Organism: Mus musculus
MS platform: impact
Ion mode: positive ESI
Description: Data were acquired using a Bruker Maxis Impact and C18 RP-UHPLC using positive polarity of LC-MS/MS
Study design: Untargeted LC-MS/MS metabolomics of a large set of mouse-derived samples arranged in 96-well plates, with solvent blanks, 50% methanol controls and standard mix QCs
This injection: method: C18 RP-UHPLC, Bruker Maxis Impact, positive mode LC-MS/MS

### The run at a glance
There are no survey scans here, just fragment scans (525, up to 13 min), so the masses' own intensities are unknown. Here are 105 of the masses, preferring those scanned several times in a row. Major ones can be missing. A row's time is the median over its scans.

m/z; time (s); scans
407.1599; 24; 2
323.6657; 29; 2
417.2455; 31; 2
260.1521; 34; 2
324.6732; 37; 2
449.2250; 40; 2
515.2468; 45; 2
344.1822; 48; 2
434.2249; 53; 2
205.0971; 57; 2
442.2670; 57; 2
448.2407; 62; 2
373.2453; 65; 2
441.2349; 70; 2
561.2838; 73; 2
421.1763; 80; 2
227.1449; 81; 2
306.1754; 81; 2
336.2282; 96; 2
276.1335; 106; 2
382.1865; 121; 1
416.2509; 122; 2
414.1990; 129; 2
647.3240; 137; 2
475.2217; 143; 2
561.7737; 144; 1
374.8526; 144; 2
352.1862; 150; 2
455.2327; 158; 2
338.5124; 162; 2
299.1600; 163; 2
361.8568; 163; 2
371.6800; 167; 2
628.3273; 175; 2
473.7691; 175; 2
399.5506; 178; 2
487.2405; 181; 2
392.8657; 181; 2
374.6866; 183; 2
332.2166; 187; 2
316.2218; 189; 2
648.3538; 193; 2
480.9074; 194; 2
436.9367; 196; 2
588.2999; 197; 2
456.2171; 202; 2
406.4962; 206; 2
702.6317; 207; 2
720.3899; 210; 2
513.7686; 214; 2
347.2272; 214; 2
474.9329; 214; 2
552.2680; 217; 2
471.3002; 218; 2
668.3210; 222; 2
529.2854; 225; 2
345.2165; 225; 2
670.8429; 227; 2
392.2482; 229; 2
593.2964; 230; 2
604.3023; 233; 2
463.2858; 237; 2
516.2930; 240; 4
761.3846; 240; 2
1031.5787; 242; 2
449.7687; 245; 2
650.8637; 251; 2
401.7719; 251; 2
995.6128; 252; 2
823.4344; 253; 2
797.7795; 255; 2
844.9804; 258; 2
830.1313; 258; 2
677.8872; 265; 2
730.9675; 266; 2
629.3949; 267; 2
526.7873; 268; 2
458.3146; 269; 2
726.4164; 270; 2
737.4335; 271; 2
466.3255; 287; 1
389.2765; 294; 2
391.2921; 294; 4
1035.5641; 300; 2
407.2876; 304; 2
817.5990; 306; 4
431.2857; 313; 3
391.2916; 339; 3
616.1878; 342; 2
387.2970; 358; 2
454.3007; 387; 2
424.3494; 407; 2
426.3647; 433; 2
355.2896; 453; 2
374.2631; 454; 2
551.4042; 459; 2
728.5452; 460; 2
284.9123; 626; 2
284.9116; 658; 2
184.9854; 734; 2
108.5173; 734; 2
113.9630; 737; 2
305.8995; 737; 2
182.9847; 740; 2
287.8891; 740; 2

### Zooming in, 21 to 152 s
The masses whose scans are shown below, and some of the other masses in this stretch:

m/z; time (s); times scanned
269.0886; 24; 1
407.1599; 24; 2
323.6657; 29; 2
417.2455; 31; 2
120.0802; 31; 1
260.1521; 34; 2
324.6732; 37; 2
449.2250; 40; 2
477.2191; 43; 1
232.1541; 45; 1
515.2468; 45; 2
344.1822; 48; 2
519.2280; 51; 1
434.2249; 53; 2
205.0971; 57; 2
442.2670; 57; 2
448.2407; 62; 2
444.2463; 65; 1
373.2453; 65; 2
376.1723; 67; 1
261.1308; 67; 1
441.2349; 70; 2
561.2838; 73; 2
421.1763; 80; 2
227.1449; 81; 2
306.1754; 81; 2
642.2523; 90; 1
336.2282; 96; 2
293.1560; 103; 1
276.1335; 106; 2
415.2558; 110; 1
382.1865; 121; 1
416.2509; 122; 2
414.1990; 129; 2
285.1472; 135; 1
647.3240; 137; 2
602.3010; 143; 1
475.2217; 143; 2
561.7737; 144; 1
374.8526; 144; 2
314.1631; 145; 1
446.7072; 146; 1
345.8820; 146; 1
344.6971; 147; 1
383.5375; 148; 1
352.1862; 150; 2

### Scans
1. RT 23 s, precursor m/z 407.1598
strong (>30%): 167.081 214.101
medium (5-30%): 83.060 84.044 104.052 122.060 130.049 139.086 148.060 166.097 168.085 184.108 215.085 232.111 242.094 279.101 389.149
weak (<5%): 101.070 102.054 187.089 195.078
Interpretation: Likely formula C15H26N4O7S ([M+H]+, ion C15H27N4O7S+). (p = 0.99).
Peak formulas, by exact mass: 83.060 = C4H7N2+; 84.044 = C4H6NO+; 101.070 = C4H9N2O+; 104.052 = C4H10NS+; 122.060 = C7H8NO+; 130.049 = C5H8NO3+; 139.086 = C7H11N2O+; 148.060 = C5H10NO4+; 166.097 = C8H12N3O+; 167.081 = C8H11N2O2+; 184.108 = C8H14N3O2+; 195.078 = C6H15N2O3S+; 214.101 = C9H16N3OS+; 232.111 = C9H18N3O2S+; 242.094 = C10H16N3O2S+; 279.101 = C10H19N2O5S+; 389.149 = C15H25N4O6S+ (loss of H2O)
Possible structures for C15H26N4O7S [M+H]+ (probability): Gln-Met-Glu, CSCCC(NC(=O)C(N)CCC(N)=O)C(=O)NC(CCC(=O)O)C(=O)O 0.47; none of these 0.53

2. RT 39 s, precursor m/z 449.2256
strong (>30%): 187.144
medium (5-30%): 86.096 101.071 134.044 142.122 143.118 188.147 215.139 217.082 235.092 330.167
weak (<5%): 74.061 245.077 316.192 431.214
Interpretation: Likely formula C18H32N4O9 ([M+H]+, ion C18H33N4O9+). (p = 0.99). Class: Polypeptides.
Peak formulas, by exact mass: 74.061 = C3H8NO+; 86.096 = C5H12N+; 101.071 = C4H9N2O+; 134.044 = C4H8NO4+; 142.122 = C8H16NO+; 143.118 = C7H15N2O+; 187.144 = C9H19N2O2+; 215.139 = C10H19N2O3+; 217.082 = C8H13N2O5+; 235.092 = C8H15N2O6+; 431.214 = C18H31N4O8+ (loss of H2O)
Possible structures for C18H32N4O9 [M+H]+ (probability): CC(C)CC(NC(=O)C(N)C(C)O)C(=O)NC(C(=O)NC(CC(=O)O)C(=O)O)C(C)O (in silico) 0.11; CCC(C)C(NC(=O)C(N)C(C)O)C(=O)NC(C(=O)NC(CC(=O)O)C(=O)O)C(C)O (in silico) 0.07; none of these 0.82

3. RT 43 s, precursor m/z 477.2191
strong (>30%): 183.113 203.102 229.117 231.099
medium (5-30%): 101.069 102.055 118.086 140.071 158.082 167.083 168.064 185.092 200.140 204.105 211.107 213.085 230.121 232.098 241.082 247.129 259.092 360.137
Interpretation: Likely formula C19H32N4O10 ([M+H]+, ion C19H33N4O10+). (p = 0.98).
Peak formulas, by exact mass: 102.055 = C4H8NO2+; 118.086 = C5H12NO2+; 140.071 = C7H10NO2+; 158.082 = C7H12NO3+; 168.064 = C8H10NO3+; 183.113 = C9H15N2O2+; 185.092 = C8H13N2O3+; 203.102 = C8H15N2O4+; 211.107 = C10H15N2O3+; 213.085 = C9H13N2O4+; 229.117 = C10H17N2O4+; 231.099 = C9H15N2O5+; 241.082 = C10H13N2O5+; 247.129 = C10H19N2O5+; 259.092 = C10H15N2O6+; 360.137 = C14H22N3O8+
Possible structures for C19H32N4O10 [M+H]+ (probability): CC(C)C(NC(=O)C(CCC(=O)O)NC(=O)C(CCC(=O)O)NC(=O)C(N)C(C)O)C(=O)O (in silico) 0.14; none of these 0.86

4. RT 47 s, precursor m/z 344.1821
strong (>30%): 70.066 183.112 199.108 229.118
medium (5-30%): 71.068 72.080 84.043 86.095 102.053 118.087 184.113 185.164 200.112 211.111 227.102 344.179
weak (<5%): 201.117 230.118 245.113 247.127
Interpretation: Likely formula C15H25N3O6 ([M+H]+, ion C15H26N3O6+). (p = 0.99).
Peak formulas, by exact mass: 70.066 = C4H8N+; 72.080 = C4H10N+; 84.043 = C4H6NO+; 86.095 = C5H12N+; 118.087 = C5H12NO2+; 183.112 = C9H15N2O2+; 185.164 = C10H21N2O+; 199.108 = C9H15N2O3+; 227.102 = C10H15N2O4+; 229.118 = C10H17N2O4+; 245.113 = C10H17N2O5+ (loss of C5H9NO); 247.127 = C10H19N2O5+ (loss of C5H7NO); 344.179 = C15H26N3O6+ precursor
Possible structures for C15H25N3O6 [M+H]+ (probability): Pro-Glu-Val, CC(C)C(NC(=O)C(CCC(=O)O)NC(=O)C1CCCN1)C(=O)O 0.20; none of these 0.80

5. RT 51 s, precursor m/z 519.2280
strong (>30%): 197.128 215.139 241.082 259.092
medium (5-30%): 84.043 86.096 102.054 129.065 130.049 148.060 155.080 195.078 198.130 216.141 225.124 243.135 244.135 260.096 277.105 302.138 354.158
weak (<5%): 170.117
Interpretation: Likely formula C21H34N4O11 ([M+H]+, ion C21H35N4O11+). (p = 0.99).
Peak formulas, by exact mass: 86.096 = C5H12N+; 102.054 = C4H8NO2+; 129.065 = C5H9N2O2+; 130.049 = C5H8NO3+; 148.060 = C5H10NO4+; 155.080 = C7H11N2O2+; 170.117 = C9H16NO2+; 197.128 = C10H17N2O2+; 215.139 = C10H19N2O3+; 225.124 = C11H17N2O3+; 241.082 = C10H13N2O5+; 243.135 = C11H19N2O4+; 259.092 = C10H15N2O6+
Possible structures for C21H34N4O11 [M+H]+ (probability): CC(C)CC(NC(=O)C(N)CCC(=O)O)C(=O)NC(CCC(=O)O)C(=O)NC(CCC(=O)O)C(=O)O (in silico) 0.15; none of these 0.85

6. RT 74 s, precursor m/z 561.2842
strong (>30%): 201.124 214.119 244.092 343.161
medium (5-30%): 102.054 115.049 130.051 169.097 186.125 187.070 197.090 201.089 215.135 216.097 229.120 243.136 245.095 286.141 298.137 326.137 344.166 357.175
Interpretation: Likely formula C23H40N6O10 ([M+H]+, ion C23H41N6O10+). (p = 0.96).
Peak formulas, by exact mass: 169.097 = C8H13N2O2+; 187.070 = C7H11N2O4+; 201.089 = C9H9N6+; 201.124 = C12H15N3+•; 214.119 = C9H16N3O3+; 216.097 = C8H14N3O4+; 244.092 = C9H14N3O5+; 326.137 = C16H22O7+•
Possible structures for C23H40N6O10 [M+H]+ (probability): CCC(C)C(NC(=O)C(CCC(=O)O)NC(=O)C(CC(N)=O)NC(=O)C(N)C(C)C)C(=O)NC(CO)C(=O)O (in silico) 0.15; none of these 0.85

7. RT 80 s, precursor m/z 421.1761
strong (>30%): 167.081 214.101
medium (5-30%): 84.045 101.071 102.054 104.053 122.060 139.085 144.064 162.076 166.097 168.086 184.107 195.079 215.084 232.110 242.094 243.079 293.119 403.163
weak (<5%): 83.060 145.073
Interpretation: Likely formula C16H28N4O7S ([M+H]+, ion C16H29N4O7S+). (p = 1.00).
Peak formulas, by exact mass: 84.045 = C4H6NO+; 101.071 = C4H9N2O+; 104.053 = C4H10NS+; 122.060 = C7H8NO+; 144.064 = C6H10NO3+; 162.076 = C6H12NO4+; 166.097 = C8H12N3O+; 167.081 = C8H11N2O2+; 184.107 = C8H14N3O2+; 214.101 = C9H16N3OS+; 215.084 = C9H15N2O2S+; 232.110 = C9H18N3O2S+; 242.094 = C10H16N3O2S+; 243.079 = C10H15N2O3S+; 403.163 = C16H27N4O6S+ (loss of H2O)
Possible structures for C16H28N4O7S [M+H]+ (probability): COC(=O)C(CCC(=O)O)NC(=O)C(CCSC)NC(=O)C(N)CCC(N)=O (in silico) 0.19; none of these 0.81

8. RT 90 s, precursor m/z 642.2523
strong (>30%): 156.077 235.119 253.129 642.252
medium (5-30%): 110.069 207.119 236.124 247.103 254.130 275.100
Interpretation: The ion is C29H36N7O10+. (p = 0.99).
Peak formulas, by exact mass: 156.077 = C6H10N3O2+; 235.119 = C11H15N4O2+; 247.103 = C8H15N4O5+; 642.252 = C29H36N7O10+ precursor

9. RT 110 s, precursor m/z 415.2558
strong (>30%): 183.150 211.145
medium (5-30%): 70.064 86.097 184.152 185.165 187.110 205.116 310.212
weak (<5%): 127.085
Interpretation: Likely formula C19H34N4O6 ([M+H]+, ion C19H35N4O6+). (p = 0.97).
Peak formulas, by exact mass: 70.064 = C4H8N+; 86.097 = C5H12N+; 183.150 = C10H19N2O+; 185.165 = C10H21N2O+; 211.145 = C11H19N2O2+; 310.212 = C16H28N3O3+
Possible structures for C19H34N4O6 [M+H]+ (probability): CCC(C)C(NC(=O)C1CCCN1)C(=O)NC(C(=O)NC(CO)C(=O)O)C(C)C (in silico) 0.12; CC(C)CC(NC(=O)C1CCCN1)C(=O)NC(C(=O)NC(CO)C(=O)O)C(C)C (in silico) 0.05; none of these 0.83

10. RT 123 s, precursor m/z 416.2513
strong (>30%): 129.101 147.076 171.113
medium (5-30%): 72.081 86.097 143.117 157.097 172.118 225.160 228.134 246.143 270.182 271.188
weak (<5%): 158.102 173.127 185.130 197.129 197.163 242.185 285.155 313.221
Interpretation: Likely formula C18H33N5O6 ([M+H]+, ion C18H34N5O6+). (p = 1.00).
Peak formulas, by exact mass: 72.081 = C4H10N+; 86.097 = C5H12N+; 129.101 = C6H13N2O+; 143.117 = C7H15N2O+; 147.076 = C5H11N2O3+; 157.097 = C7H13N2O2+; 171.113 = C8H15N2O2+; 225.160 = C12H21N2O2+; 228.134 = C10H18N3O3+; 246.143 = C10H20N3O4+; 285.155 = C12H21N4O4+
Possible structures for C18H33N5O6 [M+H]+ (probability): CCC(C)C(N)C(=O)NCC(=O)NC(C(=O)NC(C)C(=O)NCC(=O)O)C(C)C 0.19; CC(C)CC(N)C(=O)NCC(=O)NC(C(=O)NC(C)C(=O)NCC(=O)O)C(C)C (in silico) 0.16; none of these 0.65

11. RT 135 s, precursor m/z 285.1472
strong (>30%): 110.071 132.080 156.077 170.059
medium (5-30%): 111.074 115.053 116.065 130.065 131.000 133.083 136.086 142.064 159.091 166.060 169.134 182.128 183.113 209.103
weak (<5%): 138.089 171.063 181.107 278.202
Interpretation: Low-mass fragments fit 169.134 C9H17N2O+, 132.080 C9H10N+. No formula scored well. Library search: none.

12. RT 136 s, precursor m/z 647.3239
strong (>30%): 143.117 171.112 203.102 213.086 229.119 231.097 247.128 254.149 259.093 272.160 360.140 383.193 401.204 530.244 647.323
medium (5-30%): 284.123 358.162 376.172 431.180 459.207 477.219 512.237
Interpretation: Likely formula C27H46N6O12 ([M+H]+, ion C27H47N6O12+). (p = 0.98).
Peak formulas, by exact mass: 143.117 = C7H15N2O+; 171.112 = C8H15N2O2+; 213.086 = C9H13N2O4+; 254.149 = C12H20N3O3+; 272.160 = C12H22N3O4+; 284.123 = C12H18N3O5+; 358.162 = C15H24N3O7+; 360.140 = C14H22N3O8+; 431.180 = C19H29NO10+•; 530.244 = C22H36N5O10+; 647.323 = C27H47N6O12+ precursor

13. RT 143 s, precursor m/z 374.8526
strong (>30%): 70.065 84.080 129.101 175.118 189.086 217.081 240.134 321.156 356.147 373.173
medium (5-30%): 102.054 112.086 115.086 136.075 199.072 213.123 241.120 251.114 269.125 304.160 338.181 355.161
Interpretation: Low-mass fragments fit 115.086 C5H11N2O+, 102.054 C4H8NO2+, 84.080 C5H10N+, 70.065 C4H8N+. Often a marker: 84.080 (lysine or pipecolate immonium), 70.065 (proline immonium); isomers are possible. No formula scored well. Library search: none.

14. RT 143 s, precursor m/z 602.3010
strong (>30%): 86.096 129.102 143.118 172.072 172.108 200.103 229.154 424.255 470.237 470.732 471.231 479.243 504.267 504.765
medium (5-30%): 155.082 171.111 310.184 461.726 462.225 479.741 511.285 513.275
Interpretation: Low-mass fragments fit 86.096 C5H12N+. Often a marker: 86.096 (leucine or isoleucine immonium); isomers are possible. No formula scored well. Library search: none.

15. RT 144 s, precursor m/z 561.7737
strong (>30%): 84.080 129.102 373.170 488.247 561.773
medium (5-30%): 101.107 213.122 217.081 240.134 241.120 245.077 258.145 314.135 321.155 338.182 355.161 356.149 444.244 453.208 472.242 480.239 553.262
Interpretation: Low-mass fragments fit 101.107 C5H13N2+, 84.080 C5H10N+. Often a marker: 84.080 (lysine or pipecolate immonium); isomers are possible. No formula scored well. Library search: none.

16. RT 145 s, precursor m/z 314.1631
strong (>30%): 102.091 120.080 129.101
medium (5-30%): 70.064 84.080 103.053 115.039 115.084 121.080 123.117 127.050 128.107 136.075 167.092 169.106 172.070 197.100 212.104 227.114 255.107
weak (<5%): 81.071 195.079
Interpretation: Low-mass fragments fit 123.117 C9H15+, 84.080 C5H10N+, 70.064 C4H8N+. No formula scored well. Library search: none.

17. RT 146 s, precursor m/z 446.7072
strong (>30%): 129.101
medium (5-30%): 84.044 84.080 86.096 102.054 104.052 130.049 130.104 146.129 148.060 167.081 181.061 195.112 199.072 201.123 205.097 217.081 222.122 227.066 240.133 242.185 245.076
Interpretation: Low-mass fragments fit 146.129 C6H16N3O+, 130.049 C5H8NO3+, 102.054 C4H8NO2+, 86.096 C5H12N+, 84.080 C5H10N+, 84.044 C4H6NO+. Often a marker: 86.096 (leucine or isoleucine immonium), 84.080 (lysine or pipecolate immonium), 84.044 (glutamate or glutamine fragment); isomers are possible. No formula scored well. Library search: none.

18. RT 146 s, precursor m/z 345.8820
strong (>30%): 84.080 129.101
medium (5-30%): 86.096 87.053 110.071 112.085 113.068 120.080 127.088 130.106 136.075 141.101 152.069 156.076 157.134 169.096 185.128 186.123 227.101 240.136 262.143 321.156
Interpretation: Low-mass fragments fit 86.096 C5H12N+, 84.080 C5H10N+. Often a marker: 86.096 (leucine or isoleucine immonium), 84.080 (lysine or pipecolate immonium); isomers are possible. No formula scored well. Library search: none.

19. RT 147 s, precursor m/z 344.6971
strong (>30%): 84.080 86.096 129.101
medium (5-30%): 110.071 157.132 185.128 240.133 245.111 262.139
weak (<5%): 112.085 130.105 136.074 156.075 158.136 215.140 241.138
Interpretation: Low-mass fragments fit 86.096 C5H12N+, 84.080 C5H10N+. Often a marker: 86.096 (leucine or isoleucine immonium), 84.080 (lysine or pipecolate immonium); isomers are possible. No formula scored well. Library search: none.

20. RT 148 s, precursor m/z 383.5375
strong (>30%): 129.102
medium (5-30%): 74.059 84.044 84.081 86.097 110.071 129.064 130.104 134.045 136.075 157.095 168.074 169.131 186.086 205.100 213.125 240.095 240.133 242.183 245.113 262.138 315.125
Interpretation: Low-mass fragments fit 86.097 C5H12N+, 84.081 C5H10N+, 84.044 C4H6NO+, 74.059 C3H8NO+. Often a marker: 84.081 (lysine or pipecolate immonium); isomers are possible. No formula scored well. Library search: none.

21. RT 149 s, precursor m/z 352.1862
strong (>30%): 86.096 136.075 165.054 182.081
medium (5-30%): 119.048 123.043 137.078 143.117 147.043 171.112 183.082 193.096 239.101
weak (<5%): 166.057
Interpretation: Tentatively Leu-Gly-Tyr, CC(C)CC(N)C(=O)NCC(=O)NC(Cc1ccc(O)cc1)C(=O)O or a related isomer (C17H25N3O5, [M+H]+). (p = 0.51).
Peak formulas, by exact mass: 86.096 = C5H12N+; 123.043 = C7H7O2+; 136.075 = C8H10NO+; 143.117 = C7H15N2O+; 147.043 = C9H7O2+; 165.054 = C9H9O3+; 171.112 = C8H15N2O2+; 182.081 = C9H12NO3+; 193.096 = C10H13N2O2+; 239.101 = C11H15N2O4+

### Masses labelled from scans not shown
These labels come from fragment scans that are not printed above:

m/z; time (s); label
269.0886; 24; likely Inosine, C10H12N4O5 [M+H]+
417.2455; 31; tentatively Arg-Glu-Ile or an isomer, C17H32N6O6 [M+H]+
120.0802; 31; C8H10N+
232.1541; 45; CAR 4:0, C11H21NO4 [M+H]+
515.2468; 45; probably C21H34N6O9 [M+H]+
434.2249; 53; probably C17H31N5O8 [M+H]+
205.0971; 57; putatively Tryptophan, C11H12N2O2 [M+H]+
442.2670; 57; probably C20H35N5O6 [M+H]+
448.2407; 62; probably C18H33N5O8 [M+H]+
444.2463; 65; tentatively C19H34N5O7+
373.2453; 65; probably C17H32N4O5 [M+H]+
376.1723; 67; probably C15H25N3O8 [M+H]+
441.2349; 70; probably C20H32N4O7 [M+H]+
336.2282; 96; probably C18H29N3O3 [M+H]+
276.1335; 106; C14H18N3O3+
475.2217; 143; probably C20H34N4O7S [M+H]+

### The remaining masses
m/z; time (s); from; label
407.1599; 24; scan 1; probably C15H26N4O7S [M+H]+
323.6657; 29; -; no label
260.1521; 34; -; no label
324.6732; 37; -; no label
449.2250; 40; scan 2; probably C18H32N4O9 [M+H]+
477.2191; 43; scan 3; probably C19H32N4O10 [M+H]+
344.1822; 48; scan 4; probably C15H25N3O6 [M+H]+
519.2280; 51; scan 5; probably C21H34N4O11 [M+H]+
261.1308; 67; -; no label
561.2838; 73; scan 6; probably C23H40N6O10 [M+H]+
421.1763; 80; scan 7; probably C16H28N4O7S [M+H]+
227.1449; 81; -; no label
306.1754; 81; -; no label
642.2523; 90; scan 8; C29H36N7O10+
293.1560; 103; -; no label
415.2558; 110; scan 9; probably C19H34N4O6 [M+H]+
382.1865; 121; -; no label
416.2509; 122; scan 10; probably C18H33N5O6 [M+H]+
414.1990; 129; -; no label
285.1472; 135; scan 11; no label
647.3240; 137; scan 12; probably C27H46N6O12 [M+H]+
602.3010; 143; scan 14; no label
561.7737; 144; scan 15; no label
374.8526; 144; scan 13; no label
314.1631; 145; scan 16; no label
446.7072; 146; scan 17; no label
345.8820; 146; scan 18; no label
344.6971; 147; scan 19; no label
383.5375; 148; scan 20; no label
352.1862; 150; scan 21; tentatively Leu-Gly-Tyr or an isomer, C17H25N3O5 [M+H]+